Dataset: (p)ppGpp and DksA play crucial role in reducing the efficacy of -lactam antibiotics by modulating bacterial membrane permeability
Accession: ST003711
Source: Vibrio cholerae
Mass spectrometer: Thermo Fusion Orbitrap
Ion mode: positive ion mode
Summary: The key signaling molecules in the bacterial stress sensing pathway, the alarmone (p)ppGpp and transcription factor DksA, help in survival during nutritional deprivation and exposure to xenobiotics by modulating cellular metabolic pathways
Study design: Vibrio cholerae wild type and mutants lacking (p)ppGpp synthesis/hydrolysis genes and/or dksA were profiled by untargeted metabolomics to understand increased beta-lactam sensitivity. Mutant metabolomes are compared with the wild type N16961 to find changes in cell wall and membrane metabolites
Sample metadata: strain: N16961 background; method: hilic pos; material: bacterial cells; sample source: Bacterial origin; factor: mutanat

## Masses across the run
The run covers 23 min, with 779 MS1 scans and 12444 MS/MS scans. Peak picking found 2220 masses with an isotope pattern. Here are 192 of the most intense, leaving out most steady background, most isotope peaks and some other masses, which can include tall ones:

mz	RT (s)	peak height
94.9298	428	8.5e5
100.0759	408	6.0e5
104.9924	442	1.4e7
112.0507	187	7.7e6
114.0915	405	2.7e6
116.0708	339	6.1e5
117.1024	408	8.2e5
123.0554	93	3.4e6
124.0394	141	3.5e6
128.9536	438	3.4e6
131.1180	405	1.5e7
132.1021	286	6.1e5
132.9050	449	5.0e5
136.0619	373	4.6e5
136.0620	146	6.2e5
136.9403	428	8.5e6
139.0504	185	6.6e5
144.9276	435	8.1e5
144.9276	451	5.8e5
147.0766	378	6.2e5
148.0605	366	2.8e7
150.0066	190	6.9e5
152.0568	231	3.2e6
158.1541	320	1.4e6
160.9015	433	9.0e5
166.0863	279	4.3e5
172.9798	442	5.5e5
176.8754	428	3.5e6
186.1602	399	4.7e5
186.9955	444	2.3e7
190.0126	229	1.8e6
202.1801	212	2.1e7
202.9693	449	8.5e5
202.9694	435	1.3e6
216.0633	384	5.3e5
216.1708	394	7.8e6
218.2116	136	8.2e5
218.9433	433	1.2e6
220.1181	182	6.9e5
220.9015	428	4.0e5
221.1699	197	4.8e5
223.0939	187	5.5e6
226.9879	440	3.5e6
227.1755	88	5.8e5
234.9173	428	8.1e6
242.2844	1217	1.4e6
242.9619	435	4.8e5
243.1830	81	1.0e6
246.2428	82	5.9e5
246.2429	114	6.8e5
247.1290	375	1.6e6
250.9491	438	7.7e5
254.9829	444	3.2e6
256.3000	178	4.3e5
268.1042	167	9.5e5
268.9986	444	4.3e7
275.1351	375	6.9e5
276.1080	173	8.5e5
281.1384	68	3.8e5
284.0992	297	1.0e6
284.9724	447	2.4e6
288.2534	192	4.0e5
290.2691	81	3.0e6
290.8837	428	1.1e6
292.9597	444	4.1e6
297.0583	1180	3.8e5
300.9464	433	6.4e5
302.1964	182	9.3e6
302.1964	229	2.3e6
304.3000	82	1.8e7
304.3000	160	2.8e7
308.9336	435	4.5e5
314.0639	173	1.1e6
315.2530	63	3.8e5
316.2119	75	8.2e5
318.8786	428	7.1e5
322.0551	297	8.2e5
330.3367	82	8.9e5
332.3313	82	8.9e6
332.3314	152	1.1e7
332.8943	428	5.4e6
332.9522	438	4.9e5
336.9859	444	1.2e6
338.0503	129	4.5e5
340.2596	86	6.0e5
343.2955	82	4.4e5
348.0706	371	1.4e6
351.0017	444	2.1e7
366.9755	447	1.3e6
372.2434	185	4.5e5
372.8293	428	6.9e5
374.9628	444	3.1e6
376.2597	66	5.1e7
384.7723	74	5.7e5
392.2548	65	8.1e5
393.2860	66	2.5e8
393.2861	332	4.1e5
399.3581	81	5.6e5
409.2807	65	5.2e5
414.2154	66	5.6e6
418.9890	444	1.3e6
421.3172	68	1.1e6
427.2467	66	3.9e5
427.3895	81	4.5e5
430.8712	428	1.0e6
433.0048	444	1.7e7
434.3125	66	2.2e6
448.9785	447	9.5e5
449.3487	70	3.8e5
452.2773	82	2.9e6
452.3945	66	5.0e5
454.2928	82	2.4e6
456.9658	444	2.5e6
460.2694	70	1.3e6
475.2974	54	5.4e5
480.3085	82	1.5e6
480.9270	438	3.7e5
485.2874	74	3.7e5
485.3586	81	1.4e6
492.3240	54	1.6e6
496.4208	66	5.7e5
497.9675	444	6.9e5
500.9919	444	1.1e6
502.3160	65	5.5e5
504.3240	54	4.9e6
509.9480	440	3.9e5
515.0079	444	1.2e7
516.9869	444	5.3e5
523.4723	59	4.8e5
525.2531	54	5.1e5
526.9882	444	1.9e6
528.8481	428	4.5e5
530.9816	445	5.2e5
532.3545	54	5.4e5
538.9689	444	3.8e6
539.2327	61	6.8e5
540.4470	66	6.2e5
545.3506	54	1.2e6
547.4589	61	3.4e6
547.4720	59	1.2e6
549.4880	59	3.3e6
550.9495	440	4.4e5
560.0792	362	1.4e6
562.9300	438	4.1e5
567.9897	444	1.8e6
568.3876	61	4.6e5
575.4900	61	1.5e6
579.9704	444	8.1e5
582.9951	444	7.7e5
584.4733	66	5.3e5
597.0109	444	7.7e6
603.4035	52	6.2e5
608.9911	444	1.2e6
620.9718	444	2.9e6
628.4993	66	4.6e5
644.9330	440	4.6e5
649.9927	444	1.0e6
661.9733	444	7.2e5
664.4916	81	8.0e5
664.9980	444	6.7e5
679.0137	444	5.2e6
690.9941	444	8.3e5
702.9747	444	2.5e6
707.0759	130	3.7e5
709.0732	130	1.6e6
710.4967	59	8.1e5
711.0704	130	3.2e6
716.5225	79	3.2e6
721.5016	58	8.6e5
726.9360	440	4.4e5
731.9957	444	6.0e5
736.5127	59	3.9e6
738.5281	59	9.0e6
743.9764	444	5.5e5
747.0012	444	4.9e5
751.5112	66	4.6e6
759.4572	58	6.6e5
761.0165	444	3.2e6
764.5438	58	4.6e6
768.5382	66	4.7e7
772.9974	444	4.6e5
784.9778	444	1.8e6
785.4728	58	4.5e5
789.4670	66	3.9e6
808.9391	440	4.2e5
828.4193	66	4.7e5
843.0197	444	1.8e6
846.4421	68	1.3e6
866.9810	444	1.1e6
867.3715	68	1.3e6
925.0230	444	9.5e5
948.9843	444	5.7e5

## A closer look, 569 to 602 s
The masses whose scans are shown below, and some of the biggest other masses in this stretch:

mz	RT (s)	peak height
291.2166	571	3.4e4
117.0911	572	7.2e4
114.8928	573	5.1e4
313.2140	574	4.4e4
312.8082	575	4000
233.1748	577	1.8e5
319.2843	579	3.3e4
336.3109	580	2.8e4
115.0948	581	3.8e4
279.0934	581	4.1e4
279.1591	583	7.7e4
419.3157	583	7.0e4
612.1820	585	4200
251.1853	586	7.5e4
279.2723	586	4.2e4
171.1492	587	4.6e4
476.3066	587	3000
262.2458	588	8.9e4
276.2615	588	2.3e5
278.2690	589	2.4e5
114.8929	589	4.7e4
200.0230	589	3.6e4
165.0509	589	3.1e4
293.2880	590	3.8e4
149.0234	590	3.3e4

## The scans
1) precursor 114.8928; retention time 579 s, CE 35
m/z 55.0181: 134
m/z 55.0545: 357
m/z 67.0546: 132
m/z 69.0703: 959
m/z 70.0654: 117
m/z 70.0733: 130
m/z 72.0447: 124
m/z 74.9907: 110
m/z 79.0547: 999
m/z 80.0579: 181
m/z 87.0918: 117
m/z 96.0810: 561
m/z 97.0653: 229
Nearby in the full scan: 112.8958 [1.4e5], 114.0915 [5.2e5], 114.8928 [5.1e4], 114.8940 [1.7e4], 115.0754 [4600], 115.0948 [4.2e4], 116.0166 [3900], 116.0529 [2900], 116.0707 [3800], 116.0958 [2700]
No annotation. The spectrum may be mixed.

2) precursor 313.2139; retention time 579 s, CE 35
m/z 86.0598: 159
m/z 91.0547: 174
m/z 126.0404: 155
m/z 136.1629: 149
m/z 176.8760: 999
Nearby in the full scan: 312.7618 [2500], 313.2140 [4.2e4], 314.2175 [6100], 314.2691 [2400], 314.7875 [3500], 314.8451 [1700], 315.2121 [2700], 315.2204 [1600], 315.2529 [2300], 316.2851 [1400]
Ion formula C16H34KO3+; adduct and structure open. Another ion of the same compound would help confirm this. Some main peaks are unassigned, so the spectrum may be mixed.

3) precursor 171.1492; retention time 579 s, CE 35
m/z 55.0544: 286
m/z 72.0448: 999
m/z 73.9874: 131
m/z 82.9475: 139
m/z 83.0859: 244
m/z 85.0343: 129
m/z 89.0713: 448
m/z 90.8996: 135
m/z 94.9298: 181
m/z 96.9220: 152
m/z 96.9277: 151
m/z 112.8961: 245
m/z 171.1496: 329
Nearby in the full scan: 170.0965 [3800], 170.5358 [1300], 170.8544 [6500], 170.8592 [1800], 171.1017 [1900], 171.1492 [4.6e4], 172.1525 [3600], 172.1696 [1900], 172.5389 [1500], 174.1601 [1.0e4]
C9H19N2O+; most likely C9H18N2O as [M+H]+. No structure assigned. This scan alone may not settle the call.
Peaks:
  171.1496: C9H19N2O+ (precursor)
  89.0713: C3H9N2O+ (loss of C6H10)
  83.0859: C6H11+ (loss of C3H8N2O)
  72.0448: C3H6NO+ (loss of C6H13N)
  55.0544: C4H7+
Chance of each structure for C9H18N2O [M+H]+:
  3-Cyclohexyl-1,1-dimethylurea, CN(C)C(=O)NC1CCCCC1: 35%
  other: 65%

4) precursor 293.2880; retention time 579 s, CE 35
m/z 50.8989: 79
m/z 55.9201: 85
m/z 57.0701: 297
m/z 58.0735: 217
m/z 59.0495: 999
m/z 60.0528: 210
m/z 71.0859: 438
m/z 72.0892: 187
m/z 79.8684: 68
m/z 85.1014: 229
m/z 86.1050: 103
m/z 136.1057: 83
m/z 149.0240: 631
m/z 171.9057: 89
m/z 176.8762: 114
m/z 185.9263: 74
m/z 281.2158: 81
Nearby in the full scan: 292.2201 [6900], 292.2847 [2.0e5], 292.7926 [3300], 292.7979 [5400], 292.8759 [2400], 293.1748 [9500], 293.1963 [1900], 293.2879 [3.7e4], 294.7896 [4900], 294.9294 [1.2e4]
C16H38NO3+; most likely C16H34O3 as [M+NH4]+. No structure assigned. The selected precursor is its M+1 isotope peak.

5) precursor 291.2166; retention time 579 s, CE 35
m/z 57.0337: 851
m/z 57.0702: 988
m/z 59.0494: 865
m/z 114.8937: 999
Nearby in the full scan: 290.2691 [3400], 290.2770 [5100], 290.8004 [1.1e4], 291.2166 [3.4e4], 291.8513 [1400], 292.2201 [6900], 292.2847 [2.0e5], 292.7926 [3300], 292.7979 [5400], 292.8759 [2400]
C15H31O5+; most likely C15H30O5 as [M+H]+. No structure assigned. This scan alone may not settle the call.
Peaks:
  59.0494: C3H7O+
  57.0702: C4H9+
  57.0337: C3H5O+
Chance of each structure:
  C=CCOCC(C)OCC(C)OCC(C)OCC(C)O as [M+H]+: 28%
  2-[2-[2-(2-prop-2-enoxypropoxy)propoxy]propoxy]propan-1-ol, C=CCOC(C)COC(C)COC(C)COC(C)CO as [M+H]+: 9%
  PPG (5), CC(O)COC(C)COC(C)COC(C)COC(C)CO as [M+H-H2O]+: 6%
  other: 57%

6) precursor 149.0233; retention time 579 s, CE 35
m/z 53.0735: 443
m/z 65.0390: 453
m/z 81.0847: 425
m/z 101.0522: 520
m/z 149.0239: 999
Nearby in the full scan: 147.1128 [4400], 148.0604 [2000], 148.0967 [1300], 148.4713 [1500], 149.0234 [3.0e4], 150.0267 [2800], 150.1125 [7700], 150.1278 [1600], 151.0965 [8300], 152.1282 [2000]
Ion formula probably C8H5O3+. May be an in-source fragment.

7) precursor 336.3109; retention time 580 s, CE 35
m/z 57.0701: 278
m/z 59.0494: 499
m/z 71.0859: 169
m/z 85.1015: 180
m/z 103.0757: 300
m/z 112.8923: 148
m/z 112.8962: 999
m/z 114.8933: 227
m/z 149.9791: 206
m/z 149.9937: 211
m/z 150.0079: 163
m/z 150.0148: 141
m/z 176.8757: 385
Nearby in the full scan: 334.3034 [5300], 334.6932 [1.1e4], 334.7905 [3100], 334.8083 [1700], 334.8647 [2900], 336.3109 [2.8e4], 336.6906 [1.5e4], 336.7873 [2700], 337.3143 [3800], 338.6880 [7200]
Ion formula probably C18H42NO4+. This scan alone may not settle the call. Some main peaks are unassigned, so the spectrum may be mixed.

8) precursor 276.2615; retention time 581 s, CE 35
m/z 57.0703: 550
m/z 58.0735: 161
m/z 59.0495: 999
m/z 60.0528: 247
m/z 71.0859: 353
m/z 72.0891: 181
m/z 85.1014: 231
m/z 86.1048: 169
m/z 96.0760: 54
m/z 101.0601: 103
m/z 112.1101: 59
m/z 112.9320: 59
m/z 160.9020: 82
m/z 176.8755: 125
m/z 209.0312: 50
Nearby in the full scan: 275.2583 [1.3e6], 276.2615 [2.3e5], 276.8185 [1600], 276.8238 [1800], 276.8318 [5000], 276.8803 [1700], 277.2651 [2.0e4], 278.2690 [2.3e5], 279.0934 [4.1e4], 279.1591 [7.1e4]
C16H35O3+; most likely C16H34O3 as [M+H]+. No structure assigned. The selected precursor is its M+1 isotope peak.

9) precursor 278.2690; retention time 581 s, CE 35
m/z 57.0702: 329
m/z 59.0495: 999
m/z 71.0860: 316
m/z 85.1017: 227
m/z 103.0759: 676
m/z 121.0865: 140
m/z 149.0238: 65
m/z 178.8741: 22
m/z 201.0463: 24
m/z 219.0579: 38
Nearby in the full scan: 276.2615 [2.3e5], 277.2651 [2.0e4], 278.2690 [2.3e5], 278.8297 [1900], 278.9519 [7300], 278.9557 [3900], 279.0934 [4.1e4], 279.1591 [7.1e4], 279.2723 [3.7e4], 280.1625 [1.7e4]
[M+NH4]+ of C15H32O3; a weak lead is 1-[2-(2-methoxyethoxy)ethoxy]decane, CCCCCCCCCCOCCOCCOC or something close to it. Class: Organooxygen compounds.
Peaks:
  121.0865: C5H13O3+
  103.0759: C5H11O2+
  85.1017: C6H13+
  71.0860: C5H11+
  59.0495: C3H7O+
  57.0702: C4H9+

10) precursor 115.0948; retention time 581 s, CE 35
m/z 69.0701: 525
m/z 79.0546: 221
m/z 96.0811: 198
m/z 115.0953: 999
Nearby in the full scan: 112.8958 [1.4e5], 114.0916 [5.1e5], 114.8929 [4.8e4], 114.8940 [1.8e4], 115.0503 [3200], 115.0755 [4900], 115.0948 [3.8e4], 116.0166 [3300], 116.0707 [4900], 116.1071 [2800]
[M+H]+ of C6H11NO; best candidate, uncertain: Caprolactam, OC1=NCCCCC1. The selected precursor is its M+1 isotope peak. The spectrum may be mixed.

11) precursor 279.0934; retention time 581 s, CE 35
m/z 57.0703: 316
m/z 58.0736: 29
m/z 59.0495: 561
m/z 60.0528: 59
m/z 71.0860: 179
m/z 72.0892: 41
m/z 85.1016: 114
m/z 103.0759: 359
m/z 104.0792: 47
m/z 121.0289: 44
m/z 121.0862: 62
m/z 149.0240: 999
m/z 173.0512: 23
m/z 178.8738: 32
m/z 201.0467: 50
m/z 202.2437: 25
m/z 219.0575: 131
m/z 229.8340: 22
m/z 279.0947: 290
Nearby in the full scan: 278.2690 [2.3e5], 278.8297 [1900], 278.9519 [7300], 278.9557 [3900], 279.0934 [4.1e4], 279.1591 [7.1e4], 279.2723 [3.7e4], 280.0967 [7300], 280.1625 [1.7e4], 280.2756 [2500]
Ion formula probably C18H16OP+. Some main peaks are unassigned, so the spectrum may be mixed. The spectrum may be mixed.

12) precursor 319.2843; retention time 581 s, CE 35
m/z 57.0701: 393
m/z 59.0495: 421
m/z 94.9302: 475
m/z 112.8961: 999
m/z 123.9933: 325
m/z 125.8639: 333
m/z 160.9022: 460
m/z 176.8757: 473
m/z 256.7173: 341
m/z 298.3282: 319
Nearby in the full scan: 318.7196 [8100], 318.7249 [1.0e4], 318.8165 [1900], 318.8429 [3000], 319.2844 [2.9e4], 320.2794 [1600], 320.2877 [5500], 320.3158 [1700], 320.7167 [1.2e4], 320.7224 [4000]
Ion formula probably C18H39O4+. Another ion of the same compound would help confirm this. Some main peaks are unassigned, so the spectrum may be mixed.

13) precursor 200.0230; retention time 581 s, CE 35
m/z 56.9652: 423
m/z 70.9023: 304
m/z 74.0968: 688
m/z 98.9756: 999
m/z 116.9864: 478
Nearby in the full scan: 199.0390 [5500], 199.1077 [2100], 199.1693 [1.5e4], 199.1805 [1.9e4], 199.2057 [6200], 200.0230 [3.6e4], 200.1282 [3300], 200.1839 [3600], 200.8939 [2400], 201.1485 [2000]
Reads as inorganic or metal-containing ion.

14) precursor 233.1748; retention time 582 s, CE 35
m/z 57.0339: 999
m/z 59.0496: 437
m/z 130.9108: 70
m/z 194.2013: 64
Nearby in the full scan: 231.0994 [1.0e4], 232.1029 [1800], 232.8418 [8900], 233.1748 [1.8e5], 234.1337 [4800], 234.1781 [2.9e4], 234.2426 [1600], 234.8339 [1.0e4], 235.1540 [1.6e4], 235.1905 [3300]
Ion formula probably C12H25O4+.
Peaks:
  59.0496: C3H7O+
  57.0339: C3H5O+

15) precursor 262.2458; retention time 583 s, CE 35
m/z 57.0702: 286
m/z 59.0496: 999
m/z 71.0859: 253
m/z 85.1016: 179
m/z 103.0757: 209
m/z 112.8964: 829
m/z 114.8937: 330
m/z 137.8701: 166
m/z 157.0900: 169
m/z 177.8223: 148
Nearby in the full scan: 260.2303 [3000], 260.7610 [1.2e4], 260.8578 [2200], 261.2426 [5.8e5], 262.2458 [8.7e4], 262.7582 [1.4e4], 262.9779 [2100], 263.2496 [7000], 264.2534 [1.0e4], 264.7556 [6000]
C15H33O3+; most likely C15H32O3 as [M+H]+. No structure assigned. Class: Organooxygen compounds. The selected precursor is its M+1 isotope peak.

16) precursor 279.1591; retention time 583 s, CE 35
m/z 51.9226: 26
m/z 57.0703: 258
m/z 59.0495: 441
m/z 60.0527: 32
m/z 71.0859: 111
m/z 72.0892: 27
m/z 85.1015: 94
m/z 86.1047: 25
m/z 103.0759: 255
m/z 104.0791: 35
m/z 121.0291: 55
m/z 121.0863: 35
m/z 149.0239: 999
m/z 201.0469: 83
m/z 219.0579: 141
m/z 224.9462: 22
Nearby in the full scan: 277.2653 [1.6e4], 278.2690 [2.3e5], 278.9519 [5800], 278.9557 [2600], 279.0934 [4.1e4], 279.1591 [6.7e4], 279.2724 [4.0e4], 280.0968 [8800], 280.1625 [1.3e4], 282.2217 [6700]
C16H23O4+; most likely C16H22O4 as [M+H]+. No structure assigned. Class: Benzene and substituted derivatives. The spectrum may be mixed.
Peaks:
  149.0239: C8H5O3+
  121.0291: C7H5O2+
  103.0759: C5H11O2+
  85.1015: C6H13+
  71.0859: C5H11+
  59.0495: C3H7O+
  57.0703: C4H9+

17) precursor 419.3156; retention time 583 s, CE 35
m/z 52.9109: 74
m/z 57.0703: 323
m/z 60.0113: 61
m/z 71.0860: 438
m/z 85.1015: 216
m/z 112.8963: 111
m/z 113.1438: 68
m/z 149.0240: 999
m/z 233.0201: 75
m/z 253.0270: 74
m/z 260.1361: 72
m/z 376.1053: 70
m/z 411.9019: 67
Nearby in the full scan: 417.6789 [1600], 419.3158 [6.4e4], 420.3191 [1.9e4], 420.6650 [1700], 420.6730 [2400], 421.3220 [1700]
Candidate ion formulas, none certain: C26H43O4+, score 0.80. Under C26H43O4+: assigned product ions: 149.0240 C8H5O3+, 85.1015 C6H13+, 71.0860 C5H11+, 57.0703 C4H9+. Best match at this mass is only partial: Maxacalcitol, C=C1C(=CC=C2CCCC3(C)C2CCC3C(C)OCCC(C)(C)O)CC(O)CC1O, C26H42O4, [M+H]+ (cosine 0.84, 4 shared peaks).

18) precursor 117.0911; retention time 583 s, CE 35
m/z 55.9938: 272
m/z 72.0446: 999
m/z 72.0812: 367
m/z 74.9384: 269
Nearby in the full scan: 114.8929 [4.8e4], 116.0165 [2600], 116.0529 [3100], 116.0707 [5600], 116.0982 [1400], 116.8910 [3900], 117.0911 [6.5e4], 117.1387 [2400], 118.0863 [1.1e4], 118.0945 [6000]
Ion formula probably C6H13O2+. Some main peaks are unassigned, so the spectrum may be mixed.

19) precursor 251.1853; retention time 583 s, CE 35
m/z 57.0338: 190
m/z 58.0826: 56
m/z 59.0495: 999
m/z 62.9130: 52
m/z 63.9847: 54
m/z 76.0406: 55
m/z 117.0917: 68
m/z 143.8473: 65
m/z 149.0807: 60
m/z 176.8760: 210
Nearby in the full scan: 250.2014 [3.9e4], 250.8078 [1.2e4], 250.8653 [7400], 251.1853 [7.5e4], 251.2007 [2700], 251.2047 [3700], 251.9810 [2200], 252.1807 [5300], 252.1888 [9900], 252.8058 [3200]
[M+H]+ of C12H26O5; best candidate, uncertain: Tetrapropylene glycol, CC(O)COC(C)COC(C)COC(C)CO. Class: Organooxygen compounds.
Peaks:
  149.0807: C6H13O4+
  117.0917: C6H13O2+
  59.0495: C3H7O+
  57.0338: C3H5O+
Chance of each structure for C12H26O5 [M+H]+:
  Tetrapropylene glycol, CC(O)COC(C)COC(C)COC(C)CO: 52%
  CC(O)COC(C)COCC(C)OCC(C)O: 6%
  1-[2-[2-(2-hydroxypropoxy)propoxy]propoxy]propan-2-ol, CC(O)COCC(C)OCC(C)OCC(C)O: 5%
  CC(O)COCC(C)OC(C)COCC(C)O: 5%
  3-[3-[3-(3-hydroxypropoxy)propoxy]propoxy]propan-1-ol, OCCCOCCCOCCCOCCCO: 5%
  other: 27%

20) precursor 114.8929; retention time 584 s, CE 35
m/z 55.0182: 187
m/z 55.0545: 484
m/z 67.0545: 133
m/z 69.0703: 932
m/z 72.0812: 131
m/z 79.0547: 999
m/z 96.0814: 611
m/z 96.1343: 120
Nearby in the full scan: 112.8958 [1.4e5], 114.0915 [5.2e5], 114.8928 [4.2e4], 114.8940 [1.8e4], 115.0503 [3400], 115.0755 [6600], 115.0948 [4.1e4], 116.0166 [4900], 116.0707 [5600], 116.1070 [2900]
No confident match or formula. The spectrum may be mixed.

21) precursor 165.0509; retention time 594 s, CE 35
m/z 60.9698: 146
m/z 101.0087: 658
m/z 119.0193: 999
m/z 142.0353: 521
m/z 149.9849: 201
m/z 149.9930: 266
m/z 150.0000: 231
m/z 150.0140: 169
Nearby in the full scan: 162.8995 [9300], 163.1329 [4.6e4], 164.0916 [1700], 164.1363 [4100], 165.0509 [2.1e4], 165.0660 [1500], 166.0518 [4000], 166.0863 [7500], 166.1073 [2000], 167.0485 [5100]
Probably not a sample metabolite as such: magnesium adduct ion, MgC6H9N2O2+.

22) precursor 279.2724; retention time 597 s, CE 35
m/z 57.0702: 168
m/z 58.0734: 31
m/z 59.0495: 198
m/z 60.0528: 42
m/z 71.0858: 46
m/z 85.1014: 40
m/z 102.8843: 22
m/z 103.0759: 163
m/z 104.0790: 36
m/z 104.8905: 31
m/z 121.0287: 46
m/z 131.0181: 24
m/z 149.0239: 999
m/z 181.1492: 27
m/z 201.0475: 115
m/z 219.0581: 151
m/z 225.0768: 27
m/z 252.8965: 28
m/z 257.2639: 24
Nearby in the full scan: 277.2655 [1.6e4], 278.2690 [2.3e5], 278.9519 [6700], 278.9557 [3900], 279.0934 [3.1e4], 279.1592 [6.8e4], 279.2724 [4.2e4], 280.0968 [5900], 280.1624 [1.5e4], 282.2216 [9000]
Ion formula C15H36NO3+; adduct and structure open. The selected precursor is its M+1 isotope peak. The spectrum may be mixed.

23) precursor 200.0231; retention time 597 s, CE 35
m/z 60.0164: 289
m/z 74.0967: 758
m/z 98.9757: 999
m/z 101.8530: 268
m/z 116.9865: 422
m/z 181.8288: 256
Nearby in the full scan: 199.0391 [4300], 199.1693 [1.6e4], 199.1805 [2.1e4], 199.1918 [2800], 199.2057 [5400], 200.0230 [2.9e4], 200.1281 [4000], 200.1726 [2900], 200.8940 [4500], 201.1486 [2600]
Reads as inorganic or metal-containing ion.

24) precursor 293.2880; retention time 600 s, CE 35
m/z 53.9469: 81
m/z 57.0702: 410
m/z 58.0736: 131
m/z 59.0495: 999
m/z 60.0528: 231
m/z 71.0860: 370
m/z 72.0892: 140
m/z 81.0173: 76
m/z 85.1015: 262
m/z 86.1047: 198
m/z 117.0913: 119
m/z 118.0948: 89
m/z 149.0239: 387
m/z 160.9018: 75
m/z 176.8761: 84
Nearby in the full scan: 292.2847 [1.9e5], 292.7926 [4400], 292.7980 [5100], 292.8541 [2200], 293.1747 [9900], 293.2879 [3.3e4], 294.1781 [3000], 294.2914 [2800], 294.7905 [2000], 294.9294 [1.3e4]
C16H38NO3+; most likely C16H34O3 as [M+NH4]+. No structure assigned. The selected precursor is its M+1 isotope peak.

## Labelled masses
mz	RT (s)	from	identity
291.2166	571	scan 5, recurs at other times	probably C15H30O5 [M+H]+ (perhaps background, or a peak's tail)
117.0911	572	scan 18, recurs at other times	tentatively C6H13O2+ (the spectrum may be mixed) (perhaps background, or a peak's tail)
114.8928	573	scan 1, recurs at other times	unassigned (perhaps background, or a peak's tail)
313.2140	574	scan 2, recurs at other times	probably C16H34KO3+ (the spectrum may be mixed) (perhaps background, or a peak's tail)
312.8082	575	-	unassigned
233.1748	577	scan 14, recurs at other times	tentatively C12H25O4+ (perhaps background, or a peak's tail)
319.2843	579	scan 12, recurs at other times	tentatively C18H39O4+ (the spectrum may be mixed) (perhaps background, or a peak's tail)
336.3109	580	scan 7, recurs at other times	tentatively C18H42NO4+ (the spectrum may be mixed) (perhaps background, or a peak's tail)
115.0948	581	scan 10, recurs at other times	perhaps an isotope peak of C6H12NO+ (perhaps background, or a peak's tail)
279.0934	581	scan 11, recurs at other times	tentatively C18H16OP+ (the spectrum may be mixed) (perhaps background, or a peak's tail)
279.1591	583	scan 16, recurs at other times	probably C16H22O4 [M+H]+ (the spectrum may be mixed) (perhaps background, or a peak's tail)
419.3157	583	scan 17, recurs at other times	unassigned (perhaps background, or a peak's tail)
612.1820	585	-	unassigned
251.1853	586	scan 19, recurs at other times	tentatively Tetrapropylene glycol, C12H26O5 [M+H]+, usually a lab contaminant (perhaps background, or a peak's tail)
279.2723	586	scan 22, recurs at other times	perhaps an isotope peak of C15H36NO3+ (perhaps background, or a peak's tail)
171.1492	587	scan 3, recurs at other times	probably C9H18N2O [M+H]+ (perhaps background, or a peak's tail)
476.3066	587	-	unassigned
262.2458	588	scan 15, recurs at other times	perhaps an isotope peak of C15H33O3+ (perhaps background, or a peak's tail)
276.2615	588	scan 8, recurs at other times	perhaps an isotope peak of C16H35O3+ (perhaps background, or a peak's tail)
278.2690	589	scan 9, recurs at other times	tentatively 1-[2-(2-methoxyethoxy)ethoxy]decane or an isomer, C15H32O3 [M+NH4]+, usually a lab contaminant (perhaps background, or a peak's tail)
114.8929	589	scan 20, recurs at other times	unassigned (perhaps background, or a peak's tail)
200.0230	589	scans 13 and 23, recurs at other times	probably an inorganic or metal-containing ion (perhaps background, or a peak's tail)
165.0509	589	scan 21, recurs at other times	probably a magnesium adduct ion (perhaps background, or a peak's tail)
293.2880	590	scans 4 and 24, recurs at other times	perhaps an isotope peak of C16H38NO3+ (perhaps background, or a peak's tail)
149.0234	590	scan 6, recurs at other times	tentatively C8H5O3+ (perhaps background, or a peak's tail)